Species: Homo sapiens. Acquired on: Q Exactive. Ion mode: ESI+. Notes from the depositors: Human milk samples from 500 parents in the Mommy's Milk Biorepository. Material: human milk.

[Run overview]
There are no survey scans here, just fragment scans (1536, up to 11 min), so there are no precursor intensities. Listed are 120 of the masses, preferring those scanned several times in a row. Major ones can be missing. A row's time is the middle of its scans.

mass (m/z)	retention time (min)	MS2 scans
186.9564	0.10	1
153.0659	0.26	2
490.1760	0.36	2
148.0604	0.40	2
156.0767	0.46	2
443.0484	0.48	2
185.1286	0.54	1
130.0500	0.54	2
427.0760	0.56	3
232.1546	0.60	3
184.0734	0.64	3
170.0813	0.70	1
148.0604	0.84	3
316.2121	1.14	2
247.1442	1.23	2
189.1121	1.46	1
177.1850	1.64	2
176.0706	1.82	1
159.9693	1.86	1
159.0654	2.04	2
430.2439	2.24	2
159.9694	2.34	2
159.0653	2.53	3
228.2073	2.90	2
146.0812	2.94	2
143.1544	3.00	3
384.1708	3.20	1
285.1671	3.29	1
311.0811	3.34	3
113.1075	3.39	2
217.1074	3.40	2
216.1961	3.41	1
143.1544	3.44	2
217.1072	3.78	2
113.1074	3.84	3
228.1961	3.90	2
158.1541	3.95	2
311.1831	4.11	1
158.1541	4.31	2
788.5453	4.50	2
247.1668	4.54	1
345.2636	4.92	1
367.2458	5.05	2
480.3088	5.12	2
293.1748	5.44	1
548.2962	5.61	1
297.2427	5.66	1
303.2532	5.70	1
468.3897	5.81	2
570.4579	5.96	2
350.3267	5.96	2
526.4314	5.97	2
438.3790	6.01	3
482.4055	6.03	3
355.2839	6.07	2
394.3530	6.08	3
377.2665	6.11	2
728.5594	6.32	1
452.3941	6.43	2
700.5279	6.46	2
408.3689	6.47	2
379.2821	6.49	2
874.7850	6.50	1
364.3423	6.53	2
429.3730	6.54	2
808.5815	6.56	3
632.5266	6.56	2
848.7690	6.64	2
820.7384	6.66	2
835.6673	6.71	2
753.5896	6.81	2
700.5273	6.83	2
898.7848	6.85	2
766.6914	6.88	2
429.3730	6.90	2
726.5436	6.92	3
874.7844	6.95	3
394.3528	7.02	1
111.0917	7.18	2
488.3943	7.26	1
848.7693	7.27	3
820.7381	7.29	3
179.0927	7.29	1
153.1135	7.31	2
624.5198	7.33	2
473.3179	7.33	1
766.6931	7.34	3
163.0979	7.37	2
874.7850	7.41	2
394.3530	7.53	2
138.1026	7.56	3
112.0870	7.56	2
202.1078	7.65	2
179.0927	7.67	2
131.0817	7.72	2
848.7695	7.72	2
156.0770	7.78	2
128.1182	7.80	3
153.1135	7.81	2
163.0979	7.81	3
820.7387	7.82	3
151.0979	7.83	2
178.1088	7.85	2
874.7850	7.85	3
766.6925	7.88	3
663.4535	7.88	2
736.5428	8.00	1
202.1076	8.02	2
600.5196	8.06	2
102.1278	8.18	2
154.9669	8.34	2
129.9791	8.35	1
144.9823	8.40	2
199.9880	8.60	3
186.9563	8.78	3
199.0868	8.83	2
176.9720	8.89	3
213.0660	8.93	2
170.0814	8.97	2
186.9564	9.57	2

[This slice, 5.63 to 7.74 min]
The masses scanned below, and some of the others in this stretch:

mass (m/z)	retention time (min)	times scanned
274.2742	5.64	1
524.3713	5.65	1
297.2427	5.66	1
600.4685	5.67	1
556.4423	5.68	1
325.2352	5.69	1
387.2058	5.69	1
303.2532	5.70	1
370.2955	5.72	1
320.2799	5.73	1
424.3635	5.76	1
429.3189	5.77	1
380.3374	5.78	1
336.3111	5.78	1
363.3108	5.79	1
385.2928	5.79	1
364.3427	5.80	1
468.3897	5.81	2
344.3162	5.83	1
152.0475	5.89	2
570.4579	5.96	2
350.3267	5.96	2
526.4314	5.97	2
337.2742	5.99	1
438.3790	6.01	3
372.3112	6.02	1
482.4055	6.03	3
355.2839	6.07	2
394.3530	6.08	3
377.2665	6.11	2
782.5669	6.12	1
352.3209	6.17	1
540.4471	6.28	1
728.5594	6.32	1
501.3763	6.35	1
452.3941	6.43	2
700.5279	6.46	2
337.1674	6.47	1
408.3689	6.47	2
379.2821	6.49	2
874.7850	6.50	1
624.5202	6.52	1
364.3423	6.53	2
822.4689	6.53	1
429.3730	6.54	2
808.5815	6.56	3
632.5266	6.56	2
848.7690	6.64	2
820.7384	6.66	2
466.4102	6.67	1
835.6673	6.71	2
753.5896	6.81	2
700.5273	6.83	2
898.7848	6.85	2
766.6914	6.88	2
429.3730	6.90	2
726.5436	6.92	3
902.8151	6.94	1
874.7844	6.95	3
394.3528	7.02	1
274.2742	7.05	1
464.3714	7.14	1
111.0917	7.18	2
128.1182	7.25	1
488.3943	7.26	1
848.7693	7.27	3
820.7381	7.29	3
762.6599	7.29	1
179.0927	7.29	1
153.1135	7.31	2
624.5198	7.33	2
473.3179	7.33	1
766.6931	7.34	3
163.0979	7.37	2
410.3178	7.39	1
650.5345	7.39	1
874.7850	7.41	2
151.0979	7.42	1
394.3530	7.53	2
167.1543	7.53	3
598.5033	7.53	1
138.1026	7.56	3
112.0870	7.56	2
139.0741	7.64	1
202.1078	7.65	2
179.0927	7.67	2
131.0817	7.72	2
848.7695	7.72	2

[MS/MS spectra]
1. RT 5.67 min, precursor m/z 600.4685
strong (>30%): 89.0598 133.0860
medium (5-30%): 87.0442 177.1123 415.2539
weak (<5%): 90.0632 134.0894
Likely Polidocanol, CCCCCCCCCCCCOCCOCCOCCOCCOCCOCCOCCOCCOCCO or a close isomer (C30H62O10, [M+NH4]+). Class: Organooxygen compounds.
Assigned peaks:
- m/z 415.2539 C18H39O10+
- m/z 177.1123 C8H17O4+
- m/z 133.0860 C6H13O3+
- m/z 89.0598 C4H9O2+
- m/z 87.0442 C4H7O2+

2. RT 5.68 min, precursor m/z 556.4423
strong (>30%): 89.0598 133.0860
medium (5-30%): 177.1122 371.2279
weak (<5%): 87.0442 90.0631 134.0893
Likely Octaethylene glycol monododecyl ether, CCCCCCCCCCCCOCCOCCOCCOCCOCCOCCOCCOCCO or a close isomer (C28H58O9, [M+NH4]+).
Assigned peaks:
- m/z 371.2279 C16H35O9+
- m/z 177.1122 C8H17O4+
- m/z 133.0860 C6H13O3+
- m/z 89.0598 C4H9O2+

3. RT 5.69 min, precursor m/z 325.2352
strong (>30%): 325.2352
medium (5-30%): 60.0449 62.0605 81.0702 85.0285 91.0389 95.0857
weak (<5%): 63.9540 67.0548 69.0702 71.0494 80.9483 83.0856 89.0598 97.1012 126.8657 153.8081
Probably MG 14:0, C17H34O4, as [M+Na]+. This ion alone may not settle the call.
Assigned peaks:
- m/z 325.2352 precursor
- m/z 97.1012 C7H13+
- m/z 95.0857 C7H11+
- m/z 91.0389 C3H7O3+
- m/z 85.0285 C4H5O2+
- m/z 83.0856 C6H11+
- m/z 81.0702 C6H9+
- m/z 71.0494 C4H7O+
- m/z 69.0702 C5H9+
- m/z 67.0548 C5H7+

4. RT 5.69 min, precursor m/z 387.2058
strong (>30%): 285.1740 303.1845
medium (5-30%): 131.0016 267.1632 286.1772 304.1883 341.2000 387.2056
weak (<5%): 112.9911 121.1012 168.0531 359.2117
Mass differences fit CH2O2 to 341.2000. Candidate ion formulas, none certain: C17H31N4O4S+, score 0.12. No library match.

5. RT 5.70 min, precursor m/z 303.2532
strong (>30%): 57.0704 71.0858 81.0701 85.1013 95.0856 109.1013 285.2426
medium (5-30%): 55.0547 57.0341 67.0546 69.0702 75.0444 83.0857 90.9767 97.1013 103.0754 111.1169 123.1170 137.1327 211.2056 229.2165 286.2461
Appears at about the same time as scan 3, and together they fit one molecule, C17H34O4, as [M+Na]+ there and [M+H]+ here. Lipid MG 14:0 (C17H34O4, [M+H]+), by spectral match.
Assigned peaks:
- m/z 285.2426 C17H33O3+ (loss of H2O)
- m/z 229.2165 C14H29O2+ (loss of C3H6O2)
- m/z 211.2056 C14H27O+ (loss of C3H8O3)
- m/z 137.1327 C10H17+
- m/z 123.1170 C9H15+
- m/z 111.1169 C8H15+
- m/z 109.1013 C8H13+
- m/z 103.0754 C5H11O2+
- m/z 97.1013 C7H13+
- m/z 95.0856 C7H11+
- m/z 85.1013 C6H13+
- m/z 83.0857 C6H11+
- m/z 81.0701 C6H9+
- m/z 75.0444 C3H7O2+
- m/z 71.0858 C5H11+
- m/z 69.0702 C5H9+
- m/z 67.0546 C5H7+
- m/z 57.0704 C4H9+
- m/z 57.0341 C3H5O+
- m/z 55.0547 C4H7+

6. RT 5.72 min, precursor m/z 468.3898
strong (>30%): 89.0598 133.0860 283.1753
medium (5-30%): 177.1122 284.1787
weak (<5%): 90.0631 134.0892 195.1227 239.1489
Likely formula C24H50O7 ([M+NH4]+, ion C24H54NO7+).
Chance of each structure for C24H50O7 [M+NH4]+:
- Hexaethylene glycol monododecyl ether, CCCCCCCCCCCCOCCOCCOCCOCCOCCOCCO (15%)
- CCCCCCCCCCC(C)OCCOCCOCCOCCOCCOCCO (in silico) (5%)
- CCCCCCCC(CCCC)OCCOCCOCCOCCOCCOCCO (4%)
- something else (76%)
Assigned peaks:
- m/z 283.1753 C12H27O7+

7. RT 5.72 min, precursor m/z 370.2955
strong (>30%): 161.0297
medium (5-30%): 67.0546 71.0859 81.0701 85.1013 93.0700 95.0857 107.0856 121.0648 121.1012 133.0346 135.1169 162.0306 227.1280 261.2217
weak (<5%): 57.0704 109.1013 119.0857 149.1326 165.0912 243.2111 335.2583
Composition C21H40NO4+; not identified further. Much of the strong signal is not assigned to this ion.

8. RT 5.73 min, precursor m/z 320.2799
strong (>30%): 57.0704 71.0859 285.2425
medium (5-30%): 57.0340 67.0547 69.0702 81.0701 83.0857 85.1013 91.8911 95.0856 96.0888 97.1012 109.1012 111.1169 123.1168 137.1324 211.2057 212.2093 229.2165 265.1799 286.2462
Appears at about the same time as scan 3, and together they fit one molecule, C17H34O4, as [M+Na]+ there and [M+NH4]+ here. So this ion is probably C17H38NO4+.
Assigned peaks:
- m/z 285.2425 C17H33O3+ (loss of H2O + NH3)
- m/z 229.2165 C14H29O2+ (loss of C3H9NO2)
- m/z 211.2057 C14H27O+
- m/z 137.1324 C10H17+
- m/z 123.1168 C9H15+
- m/z 111.1169 C8H15+
- m/z 109.1012 C8H13+
- m/z 97.1012 C7H13+
- m/z 95.0856 C7H11+
- m/z 85.1013 C6H13+
- m/z 83.0857 C6H11+
- m/z 81.0701 C6H9+
- m/z 71.0859 C5H11+
- m/z 69.0702 C5H9+
- m/z 67.0547 C5H7+
- m/z 57.0704 C4H9+
- m/z 57.0340 C3H5O+

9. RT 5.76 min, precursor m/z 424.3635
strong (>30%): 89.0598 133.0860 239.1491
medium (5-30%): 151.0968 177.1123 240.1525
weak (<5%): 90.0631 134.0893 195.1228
Likely Laureth-5, CCCCCCCCCCCCOCCOCCOCCOCCOCCO or a close isomer (C22H46O6, [M+NH4]+).
Chance of each structure for C22H46O6 [M+NH4]+:
- Laureth-5, CCCCCCCCCCCCOCCOCCOCCOCCOCCO (49%)
- CCCCCCCCCCC(C)OCCOCCOCCOCCOCCO (17%)
- CCCCCCCCCC(CC)OCCOCCOCCOCCOCCO (9%)
- CCCCCCCC(CCCC)OCCOCCOCCOCCOCCO (4%)
- something else (21%)
Assigned peaks:
- m/z 239.1491 C10H23O6+
- m/z 195.1228 C8H19O5+
- m/z 151.0968 C6H15O4+

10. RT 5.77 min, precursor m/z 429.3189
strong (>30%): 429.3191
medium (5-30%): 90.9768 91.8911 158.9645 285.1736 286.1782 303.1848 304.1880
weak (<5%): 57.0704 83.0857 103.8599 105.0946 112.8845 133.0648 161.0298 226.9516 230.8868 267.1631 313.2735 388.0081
Comes out with scan 9, and together they fit one molecule, C22H46O6, as [M+NH4]+ there and [M+Na]+ here. So this ion is probably C22H46NaO6+.

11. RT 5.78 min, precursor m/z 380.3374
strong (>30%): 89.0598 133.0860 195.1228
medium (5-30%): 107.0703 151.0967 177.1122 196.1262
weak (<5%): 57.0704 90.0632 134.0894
[M+NH4]+ of C20H42O5; a weak lead is 3,6,9,12-Tetraoxatetracosan-1-ol, CCCCCCCCCCCCOCCOCCOCCOCCO or something close to it.
Assigned peaks:
- m/z 195.1228 C8H19O5+
- m/z 151.0967 C6H15O4+
- m/z 107.0703 C4H11O3+

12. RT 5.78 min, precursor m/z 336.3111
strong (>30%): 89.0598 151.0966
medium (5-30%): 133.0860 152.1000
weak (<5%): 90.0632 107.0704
Likely Triethylene Glycol Monododecyl Ether, CCCCCCCCCCCCOCCOCCOCCO or a close isomer (C18H38O4, [M+NH4]+).
Assigned peaks:
- m/z 151.0966 C6H15O4+
- m/z 107.0704 C4H11O3+

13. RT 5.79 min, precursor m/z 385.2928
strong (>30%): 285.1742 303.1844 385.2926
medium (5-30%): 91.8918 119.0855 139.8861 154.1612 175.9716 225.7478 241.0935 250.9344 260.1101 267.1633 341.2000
Appears at about the same time as scan 11, and together they fit one molecule, C20H42O5, as [M+NH4]+ there and [M+Na]+ here. The ion is then C20H42NaO5+.

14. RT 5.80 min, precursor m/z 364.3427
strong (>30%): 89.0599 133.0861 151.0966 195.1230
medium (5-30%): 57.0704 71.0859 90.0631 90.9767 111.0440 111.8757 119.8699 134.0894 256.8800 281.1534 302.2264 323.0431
Best ion formula, uncertain: C20H46NO4+. This scan alone may not settle the call.
Chance of each structure for C20H42O4 [M+NH4]+:
- 2-[2-(2-tetradecoxyethoxy)ethoxy]ethanol, CCCCCCCCCCCCCCOCCOCCOCCO (25%)
- something else (75%)
Assigned peaks:
- m/z 151.0966 C6H15O4+
- m/z 71.0859 C5H11+
- m/z 57.0704 C4H9+

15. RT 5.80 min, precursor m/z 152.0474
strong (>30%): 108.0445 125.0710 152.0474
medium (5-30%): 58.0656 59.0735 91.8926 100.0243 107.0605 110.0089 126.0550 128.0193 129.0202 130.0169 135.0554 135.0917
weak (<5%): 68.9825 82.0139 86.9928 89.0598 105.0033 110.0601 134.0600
Best ion formula, uncertain: C6H11KNO+. This ion alone may not settle the call.

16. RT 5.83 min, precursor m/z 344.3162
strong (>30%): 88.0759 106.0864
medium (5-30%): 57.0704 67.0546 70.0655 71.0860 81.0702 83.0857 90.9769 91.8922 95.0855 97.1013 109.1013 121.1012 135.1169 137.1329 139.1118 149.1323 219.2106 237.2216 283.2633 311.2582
Composition C20H42NO3+; not identified further.
Assigned peaks:
- m/z 283.2633 C18H35O2+ (loss of C2H7NO)
- m/z 149.1323 C11H17+
- m/z 139.1118 C9H15O+
- m/z 137.1329 C10H17+
- m/z 135.1169 C10H15+
- m/z 121.1012 C9H13+
- m/z 109.1013 C8H13+
- m/z 97.1013 C7H13+
- m/z 95.0855 C7H11+
- m/z 83.0857 C6H11+
- m/z 81.0702 C6H9+
- m/z 71.0860 C5H11+
- m/z 67.0546 C5H7+
- m/z 57.0704 C4H9+

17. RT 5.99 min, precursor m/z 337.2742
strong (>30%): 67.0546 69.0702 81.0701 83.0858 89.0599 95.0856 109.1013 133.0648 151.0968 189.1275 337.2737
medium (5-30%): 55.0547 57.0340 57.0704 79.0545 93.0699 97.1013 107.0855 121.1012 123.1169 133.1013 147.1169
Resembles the [M+H-H2O]+ spectrum of FA 18:1;O methyl ester (m/z 295.2632); the precursor differs by +C2H2O. Ion formula C21H37O3+. The scaffold is a hypothesis.
Assigned peaks:
- m/z 337.2737 precursor
- m/z 147.1169 C11H15+
- m/z 133.1013 C10H13+
- m/z 133.0648 C9H9O+
- m/z 123.1169 C9H15+
- m/z 121.1012 C9H13+
- m/z 109.1013 C8H13+
- m/z 107.0855 C8H11+
- m/z 97.1013 C7H13+
- m/z 95.0856 C7H11+
- m/z 93.0699 C7H9+
- m/z 83.0858 C6H11+
- m/z 81.0701 C6H9+
- m/z 79.0545 C6H7+
- m/z 69.0702 C5H9+
- m/z 67.0546 C5H7+
- m/z 57.0704 C4H9+
- m/z 55.0547 C4H7+

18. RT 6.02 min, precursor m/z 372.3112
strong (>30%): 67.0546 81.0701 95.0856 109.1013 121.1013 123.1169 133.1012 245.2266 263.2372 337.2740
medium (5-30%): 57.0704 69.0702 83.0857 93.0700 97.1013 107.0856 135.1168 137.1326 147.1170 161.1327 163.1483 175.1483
[M+NH4]+ of MG 18:2, C21H38O4; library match, given at the level the spectrum supports.
Assigned peaks:
- m/z 337.2740 C21H37O3+ (loss of H2O + NH3)
- m/z 263.2372 C18H31O+
- m/z 245.2266 C18H29+
- m/z 175.1483 C13H19+
- m/z 163.1483 C12H19+
- m/z 161.1327 C12H17+
- m/z 147.1170 C11H15+
- m/z 137.1326 C10H17+
- m/z 135.1168 C10H15+
- m/z 133.1012 C10H13+
- m/z 123.1169 C9H15+
- m/z 121.1013 C9H13+
- m/z 109.1013 C8H13+
- m/z 107.0856 C8H11+
- m/z 97.1013 C7H13+
- m/z 95.0856 C7H11+
- m/z 93.0700 C7H9+
- m/z 83.0857 C6H11+
- m/z 81.0701 C6H9+

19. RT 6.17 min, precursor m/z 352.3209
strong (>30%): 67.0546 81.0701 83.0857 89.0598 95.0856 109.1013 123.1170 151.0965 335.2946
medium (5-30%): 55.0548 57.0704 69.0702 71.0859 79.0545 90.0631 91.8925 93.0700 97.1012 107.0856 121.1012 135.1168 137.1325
Composition C22H42NO2+; not identified further.
Assigned peaks:
- m/z 335.2946 C22H39O2+ (loss of NH3)
- m/z 137.1325 C10H17+
- m/z 135.1168 C10H15+
- m/z 123.1170 C9H15+
- m/z 121.1012 C9H13+
- m/z 109.1013 C8H13+
- m/z 107.0856 C8H11+
- m/z 97.1012 C7H13+
- m/z 95.0856 C7H11+
- m/z 93.0700 C7H9+
- m/z 83.0857 C6H11+
- m/z 81.0701 C6H9+
- m/z 79.0545 C6H7+
- m/z 71.0859 C5H11+
- m/z 69.0702 C5H9+
- m/z 67.0546 C5H7+
- m/z 57.0704 C4H9+
- m/z 55.0548 C4H7+

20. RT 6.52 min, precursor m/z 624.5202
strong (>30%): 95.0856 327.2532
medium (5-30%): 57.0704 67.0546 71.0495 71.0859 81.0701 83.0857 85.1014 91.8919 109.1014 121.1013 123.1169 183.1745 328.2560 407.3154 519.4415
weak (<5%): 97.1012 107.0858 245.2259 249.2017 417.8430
Best ion formula, uncertain: C37H70NO6+.
Assigned peaks:
- m/z 519.4415 C33H59O4+
- m/z 407.3154 C25H43O4+
- m/z 327.2532 C19H35O4+
- m/z 183.1745 C12H23O+
- m/z 123.1169 C9H15+
- m/z 121.1013 C9H13+
- m/z 109.1014 C8H13+
- m/z 107.0858 C8H11+
- m/z 97.1012 C7H13+
- m/z 95.0856 C7H11+
- m/z 85.1014 C6H13+
- m/z 83.0857 C6H11+
- m/z 81.0701 C6H9+
- m/z 71.0859 C5H11+
- m/z 71.0495 C4H7O+
- m/z 67.0546 C5H7+
- m/z 57.0704 C4H9+

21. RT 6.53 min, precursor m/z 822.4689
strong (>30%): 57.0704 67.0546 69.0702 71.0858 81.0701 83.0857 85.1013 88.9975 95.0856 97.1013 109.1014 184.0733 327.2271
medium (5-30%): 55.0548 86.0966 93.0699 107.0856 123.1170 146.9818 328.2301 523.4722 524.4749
By mass alone: 123.1170 C9H15+, 109.1014 C8H13+, 107.0856 C8H11+, 97.1013 C7H13+, 95.0856 C7H11+, 93.0699 C7H9+, 86.0966 C5H12N+, 85.1013 C6H13+, 83.0857 C6H11+, 81.0701 C6H9+, 71.0858 C5H11+, 69.0702 C5H9+, 67.0546 C5H7+. No formula scored well. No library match.

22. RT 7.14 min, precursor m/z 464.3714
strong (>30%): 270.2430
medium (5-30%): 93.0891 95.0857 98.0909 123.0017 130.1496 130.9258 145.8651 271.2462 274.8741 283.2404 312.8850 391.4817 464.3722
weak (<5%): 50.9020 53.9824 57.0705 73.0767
Likely formula C26H51NO4 ([M+Na]+, ion C26H51NNaO4+). This ion alone may not settle the call.
Assigned peaks:
- m/z 464.3722 precursor
- m/z 270.2430 C16H32NO2+
- m/z 95.0857 C7H11+
- m/z 57.0705 C4H9+

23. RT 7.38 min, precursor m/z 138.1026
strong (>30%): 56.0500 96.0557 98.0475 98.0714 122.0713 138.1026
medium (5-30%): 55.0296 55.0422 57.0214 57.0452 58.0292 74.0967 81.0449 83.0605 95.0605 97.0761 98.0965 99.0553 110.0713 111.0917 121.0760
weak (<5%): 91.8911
Likely formula C7H11N3 ([M+H]+, ion C7H12N3+).
Assigned peaks:
- m/z 138.1026 precursor
- m/z 122.0713 C6H8N3+ (loss of CH4)
- m/z 121.0760 C7H9N2+ (loss of NH3)
- m/z 111.0917 C6H11N2+ (loss of HCN)
- m/z 110.0713 C5H8N3+ (loss of C2H4)
- m/z 98.0965 C6H12N+ (loss of CN2)
- m/z 98.0714 C4H8N3+ (loss of C3H4)
- m/z 97.0761 C5H9N2+ (loss of C2H3N)
- m/z 96.0557 C4H6N3+ (loss of C3H6)
- m/z 95.0605 C5H7N2+ (loss of C2H5N)
- m/z 83.0605 C4H7N2+ (loss of C3H5N)
- m/z 81.0449 C4H5N2+ (loss of C3H7N)
- m/z 57.0452 C2H5N2+ (loss of C5H7N)
- m/z 56.0500 C3H6N+ (loss of C4H6N2)
- m/z 55.0296 C2H3N2+ (loss of C5H9N)

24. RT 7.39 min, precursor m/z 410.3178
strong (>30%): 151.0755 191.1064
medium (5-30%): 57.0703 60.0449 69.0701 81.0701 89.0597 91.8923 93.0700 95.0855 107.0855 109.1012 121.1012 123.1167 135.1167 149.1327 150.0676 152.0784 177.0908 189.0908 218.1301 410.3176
Level 4: C28H42O2+.
Assigned peaks:
- m/z 410.3176 precursor
- m/z 191.1064 C12H15O2+
- m/z 189.0908 C12H13O2+
- m/z 177.0908 C11H13O2+
- m/z 151.0755 C9H11O2+
- m/z 150.0676 C9H10O2+•
- m/z 149.1327 C11H17+
- m/z 135.1167 C10H15+
- m/z 123.1167 C9H15+
- m/z 121.1012 C9H13+
- m/z 109.1012 C8H13+
- m/z 107.0855 C8H11+
- m/z 95.0855 C7H11+
- m/z 93.0700 C7H9+
- m/z 81.0701 C6H9+
- m/z 69.0701 C5H9+
- m/z 57.0703 C4H9+

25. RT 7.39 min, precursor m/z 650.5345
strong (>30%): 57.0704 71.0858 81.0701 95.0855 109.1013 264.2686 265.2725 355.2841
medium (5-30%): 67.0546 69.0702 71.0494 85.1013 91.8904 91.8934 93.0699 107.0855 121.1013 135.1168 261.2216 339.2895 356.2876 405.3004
Composition C39H72NO6+; not identified further.
Assigned peaks:
- m/z 405.3004 C25H41O4+
- m/z 355.2841 C21H39O4+
- m/z 339.2895 C21H39O3+
- m/z 264.2686 C18H34N+
- m/z 261.2216 C18H29O+
- m/z 135.1168 C10H15+
- m/z 121.1013 C9H13+
- m/z 109.1013 C8H13+
- m/z 107.0855 C8H11+
- m/z 95.0855 C7H11+
- m/z 93.0699 C7H9+
- m/z 85.1013 C6H13+
- m/z 81.0701 C6H9+
- m/z 71.0858 C5H11+
- m/z 71.0494 C4H7O+
- m/z 69.0702 C5H9+
- m/z 67.0546 C5H7+
- m/z 57.0704 C4H9+

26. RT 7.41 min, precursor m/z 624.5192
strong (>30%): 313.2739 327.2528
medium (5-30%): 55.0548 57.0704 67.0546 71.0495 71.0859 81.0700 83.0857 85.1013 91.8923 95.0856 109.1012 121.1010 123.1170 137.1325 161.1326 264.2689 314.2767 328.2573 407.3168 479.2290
Best ion formula, uncertain: C37H70NO6+.
Assigned peaks:
- m/z 407.3168 C25H43O4+
- m/z 327.2528 C19H35O4+
- m/z 313.2739 C19H37O3+
- m/z 264.2689 C18H34N+
- m/z 161.1326 C12H17+
- m/z 137.1325 C10H17+
- m/z 123.1170 C9H15+
- m/z 121.1010 C9H13+
- m/z 109.1012 C8H13+
- m/z 95.0856 C7H11+
- m/z 85.1013 C6H13+
- m/z 83.0857 C6H11+
- m/z 81.0700 C6H9+
- m/z 71.0859 C5H11+
- m/z 71.0495 C4H7O+
- m/z 67.0546 C5H7+
- m/z 57.0704 C4H9+
- m/z 55.0548 C4H7+

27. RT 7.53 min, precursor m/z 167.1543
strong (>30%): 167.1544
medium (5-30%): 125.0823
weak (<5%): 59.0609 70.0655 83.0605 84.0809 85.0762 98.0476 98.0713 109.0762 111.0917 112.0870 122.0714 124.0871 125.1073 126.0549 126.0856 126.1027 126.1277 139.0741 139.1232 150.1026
Composition C10H19N2+; not identified further. This ion alone may not settle the call.

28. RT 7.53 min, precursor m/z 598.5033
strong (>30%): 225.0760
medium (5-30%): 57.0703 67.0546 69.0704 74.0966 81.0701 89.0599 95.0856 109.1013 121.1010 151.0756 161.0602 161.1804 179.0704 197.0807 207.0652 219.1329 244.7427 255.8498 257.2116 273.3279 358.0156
Best ion formula, uncertain: C35H68NO6+.
Assigned peaks:
- m/z 257.2116 C15H29O3+
- m/z 225.0760 C11H13O5+
- m/z 207.0652 C11H11O4+
- m/z 197.0807 C10H13O4+
- m/z 179.0704 C10H11O3+
- m/z 161.0602 C10H9O2+
- m/z 151.0756 C9H11O2+
- m/z 121.1010 C9H13+
- m/z 109.1013 C8H13+
- m/z 95.0856 C7H11+
- m/z 81.0701 C6H9+
- m/z 69.0704 C5H9+
- m/z 67.0546 C5H7+
- m/z 57.0703 C4H9+

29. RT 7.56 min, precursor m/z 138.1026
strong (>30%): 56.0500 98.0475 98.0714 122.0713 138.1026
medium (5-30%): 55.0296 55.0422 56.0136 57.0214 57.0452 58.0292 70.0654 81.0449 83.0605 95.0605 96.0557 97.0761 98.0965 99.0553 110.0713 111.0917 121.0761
Likely formula C7H11N3 ([M+H]+, ion C7H12N3+).
Assigned peaks:
- m/z 138.1026 precursor
- m/z 122.0713 C6H8N3+ (loss of CH4)
- m/z 121.0761 C7H9N2+ (loss of NH3)
- m/z 111.0917 C6H11N2+ (loss of HCN)
- m/z 110.0713 C5H8N3+ (loss of C2H4)
- m/z 98.0965 C6H12N+ (loss of CN2)
- m/z 98.0714 C4H8N3+ (loss of C3H4)
- m/z 97.0761 C5H9N2+ (loss of C2H3N)
- m/z 96.0557 C4H6N3+ (loss of C3H6)
- m/z 95.0605 C5H7N2+ (loss of C2H5N)
- m/z 83.0605 C4H7N2+ (loss of C3H5N)
- m/z 81.0449 C4H5N2+ (loss of C3H7N)
- m/z 70.0654 C4H8N+ (loss of C3H4N2)
- m/z 57.0452 C2H5N2+ (loss of C5H7N)
- m/z 56.0500 C3H6N+ (loss of C4H6N2)
- m/z 55.0296 C2H3N2+ (loss of C5H9N)

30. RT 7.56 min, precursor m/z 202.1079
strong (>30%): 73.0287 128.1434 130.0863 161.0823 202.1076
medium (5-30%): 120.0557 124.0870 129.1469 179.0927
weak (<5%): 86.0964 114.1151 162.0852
Composition C9H16NO4+; not identified further. This scan alone may not settle the call.

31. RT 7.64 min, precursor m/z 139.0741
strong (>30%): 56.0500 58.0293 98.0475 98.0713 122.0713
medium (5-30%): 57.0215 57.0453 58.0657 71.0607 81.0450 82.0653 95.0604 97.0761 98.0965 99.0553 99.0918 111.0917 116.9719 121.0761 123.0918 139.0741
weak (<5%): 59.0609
By mass alone: 122.0713 C6H8N3+, 99.0553 C4H7N2O+, 98.0713 C4H8N3+, 97.0761 C5H9N2+, 95.0604 C5H7N2+, 82.0653 C5H8N+, 81.0450 C4H5N2+, 71.0607 C3H7N2+. No formula scored well. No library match.

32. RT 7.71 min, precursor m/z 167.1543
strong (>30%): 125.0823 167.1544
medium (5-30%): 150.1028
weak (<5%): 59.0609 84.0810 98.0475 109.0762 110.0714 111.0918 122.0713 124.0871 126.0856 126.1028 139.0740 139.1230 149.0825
Best ion formula, uncertain: C10H19N2+. This ion alone may not settle the call.

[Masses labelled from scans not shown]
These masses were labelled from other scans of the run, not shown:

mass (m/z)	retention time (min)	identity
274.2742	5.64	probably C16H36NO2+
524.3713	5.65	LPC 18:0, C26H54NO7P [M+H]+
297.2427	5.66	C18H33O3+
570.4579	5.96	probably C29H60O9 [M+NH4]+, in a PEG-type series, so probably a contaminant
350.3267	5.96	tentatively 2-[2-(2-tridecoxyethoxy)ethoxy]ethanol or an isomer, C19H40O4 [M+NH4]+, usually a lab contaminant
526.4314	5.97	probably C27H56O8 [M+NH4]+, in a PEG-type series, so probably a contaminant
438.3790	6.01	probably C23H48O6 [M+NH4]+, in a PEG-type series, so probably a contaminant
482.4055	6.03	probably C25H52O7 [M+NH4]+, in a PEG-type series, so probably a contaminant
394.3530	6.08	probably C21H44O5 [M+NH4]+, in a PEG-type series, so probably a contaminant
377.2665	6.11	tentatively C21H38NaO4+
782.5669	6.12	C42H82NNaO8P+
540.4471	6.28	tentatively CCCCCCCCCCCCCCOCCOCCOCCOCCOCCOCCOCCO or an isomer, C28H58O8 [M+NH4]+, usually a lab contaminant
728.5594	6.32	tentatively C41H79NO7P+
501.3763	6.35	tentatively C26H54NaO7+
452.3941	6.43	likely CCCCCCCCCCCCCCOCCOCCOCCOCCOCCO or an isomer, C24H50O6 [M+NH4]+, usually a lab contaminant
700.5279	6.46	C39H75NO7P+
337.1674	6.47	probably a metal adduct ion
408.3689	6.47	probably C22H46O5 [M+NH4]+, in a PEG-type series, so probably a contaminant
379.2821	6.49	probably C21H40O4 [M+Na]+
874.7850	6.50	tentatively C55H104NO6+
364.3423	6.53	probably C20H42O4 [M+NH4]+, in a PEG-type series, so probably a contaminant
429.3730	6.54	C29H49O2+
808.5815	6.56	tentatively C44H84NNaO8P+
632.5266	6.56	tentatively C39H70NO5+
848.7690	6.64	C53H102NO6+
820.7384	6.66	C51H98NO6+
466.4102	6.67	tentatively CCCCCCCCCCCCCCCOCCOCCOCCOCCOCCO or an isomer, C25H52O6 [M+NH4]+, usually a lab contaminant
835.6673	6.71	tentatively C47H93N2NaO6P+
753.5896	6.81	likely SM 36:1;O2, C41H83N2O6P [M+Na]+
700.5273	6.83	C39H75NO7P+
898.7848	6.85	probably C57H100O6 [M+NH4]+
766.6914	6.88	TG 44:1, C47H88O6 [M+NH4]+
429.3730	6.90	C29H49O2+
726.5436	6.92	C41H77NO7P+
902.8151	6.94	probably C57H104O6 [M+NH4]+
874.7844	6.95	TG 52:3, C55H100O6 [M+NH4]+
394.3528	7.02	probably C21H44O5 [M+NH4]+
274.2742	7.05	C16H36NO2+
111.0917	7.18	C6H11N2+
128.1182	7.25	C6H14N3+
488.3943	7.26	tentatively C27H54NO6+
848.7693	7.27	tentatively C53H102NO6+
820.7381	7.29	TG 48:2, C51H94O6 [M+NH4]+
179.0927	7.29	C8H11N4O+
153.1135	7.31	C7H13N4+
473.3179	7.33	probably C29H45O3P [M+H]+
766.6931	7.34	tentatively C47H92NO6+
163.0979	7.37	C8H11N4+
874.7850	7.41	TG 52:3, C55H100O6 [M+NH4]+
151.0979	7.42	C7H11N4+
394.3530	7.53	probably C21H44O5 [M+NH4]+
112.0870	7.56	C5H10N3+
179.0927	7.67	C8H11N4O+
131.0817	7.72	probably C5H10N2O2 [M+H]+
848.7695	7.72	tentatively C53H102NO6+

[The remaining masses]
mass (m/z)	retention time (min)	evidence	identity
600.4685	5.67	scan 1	likely Polidocanol or an isomer, C30H62O10 [M+NH4]+, usually a lab contaminant
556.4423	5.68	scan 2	likely Octaethylene glycol monododecyl ether or an isomer, C28H58O9 [M+NH4]+, usually a lab contaminant
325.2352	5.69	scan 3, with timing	probably [M+Na]+ of the molecule that gives 303.2532 (putatively MG 14:0)
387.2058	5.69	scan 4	unknown
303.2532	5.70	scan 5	putatively MG 14:0, C17H34O4 [M+H]+
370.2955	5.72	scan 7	probably C21H40NO4+ (the spectrum may be mixed)
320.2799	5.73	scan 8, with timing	probably [M+NH4]+ of the molecule that gives 303.2532 (putatively MG 14:0)
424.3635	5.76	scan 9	likely Laureth-5 or an isomer, C22H46O6 [M+NH4]+, usually a lab contaminant
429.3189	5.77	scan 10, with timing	probably [M+Na]+ of the molecule that gives 424.3635 (likely Laureth-5 or an isomer), usually a lab contaminant
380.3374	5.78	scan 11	tentatively 3,6,9,12-Tetraoxatetracosan-1-ol or an isomer, C20H42O5 [M+NH4]+, usually a lab contaminant
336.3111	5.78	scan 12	likely Triethylene Glycol Monododecyl Ether or an isomer, C18H38O4 [M+NH4]+, usually a lab contaminant
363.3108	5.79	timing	probably [M+H]+ of the molecule that gives 380.3374 (tentatively 3,6,9,12-Tetraoxatetracosan-1-ol or an isomer), usually a lab contaminant
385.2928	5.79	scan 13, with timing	probably [M+Na]+ of the molecule that gives 380.3374 (tentatively 3,6,9,12-Tetraoxatetracosan-1-ol or an isomer), usually a lab contaminant
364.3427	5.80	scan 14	tentatively C20H46NO4+
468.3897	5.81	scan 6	probably C24H50O7 [M+NH4]+, in a PEG-type series, so probably a contaminant
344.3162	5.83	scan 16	C20H42NO3+
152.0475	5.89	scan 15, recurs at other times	tentatively C6H11KNO+ (perhaps background, or a peak's tail)
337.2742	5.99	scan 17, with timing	probably [M+H-H2O]+ of the molecule that gives 372.3112 (putatively MG 18:2)
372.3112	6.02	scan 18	putatively MG 18:2, C21H38O4 [M+NH4]+
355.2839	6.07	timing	probably [M+H]+ of the molecule that gives 372.3112 (putatively MG 18:2)
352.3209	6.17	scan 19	C22H42NO2+
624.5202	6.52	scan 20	tentatively C37H70NO6+
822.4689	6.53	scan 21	unknown
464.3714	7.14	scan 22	probably C26H51NO4 [M+Na]+
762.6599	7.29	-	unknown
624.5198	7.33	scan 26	tentatively C37H70NO6+
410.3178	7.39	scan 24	C28H42O2+
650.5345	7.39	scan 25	C39H72NO6+
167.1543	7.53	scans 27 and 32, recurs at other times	probably C10H19N2+ (perhaps background, or a peak's tail)
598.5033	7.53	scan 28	tentatively C35H68NO6+
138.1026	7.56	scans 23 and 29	probably C7H11N3 [M+H]+
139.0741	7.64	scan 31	unknown
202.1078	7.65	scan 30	probably C9H16NO4+

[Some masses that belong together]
- At 5.70 min, 3 masses probably come from one molecule, putatively MG 14:0 (C17H34O4): 303.2532 [M+H]+, 325.2352 [M+Na]+ and 320.2799 [M+NH4]+.
- At 5.76 min, 2 masses probably come from one molecule, likely Laureth-5 or an isomer (C22H46O6), usually a lab contaminant: 424.3635 [M+NH4]+ and 429.3189 [M+Na]+.
- At 5.78 min, 3 masses probably come from one molecule, tentatively 3,6,9,12-Tetraoxatetracosan-1-ol or an isomer (C20H42O5), usually a lab contaminant: 380.3374 [M+NH4]+, 363.3108 [M+H]+ and 385.2928 [M+Na]+.
- At 6.02 min, 3 masses probably come from one molecule, putatively MG 18:2 (C21H38O4): 372.3112 [M+NH4]+, 355.2839 [M+H]+ and 337.2742 [M+H-H2O]+.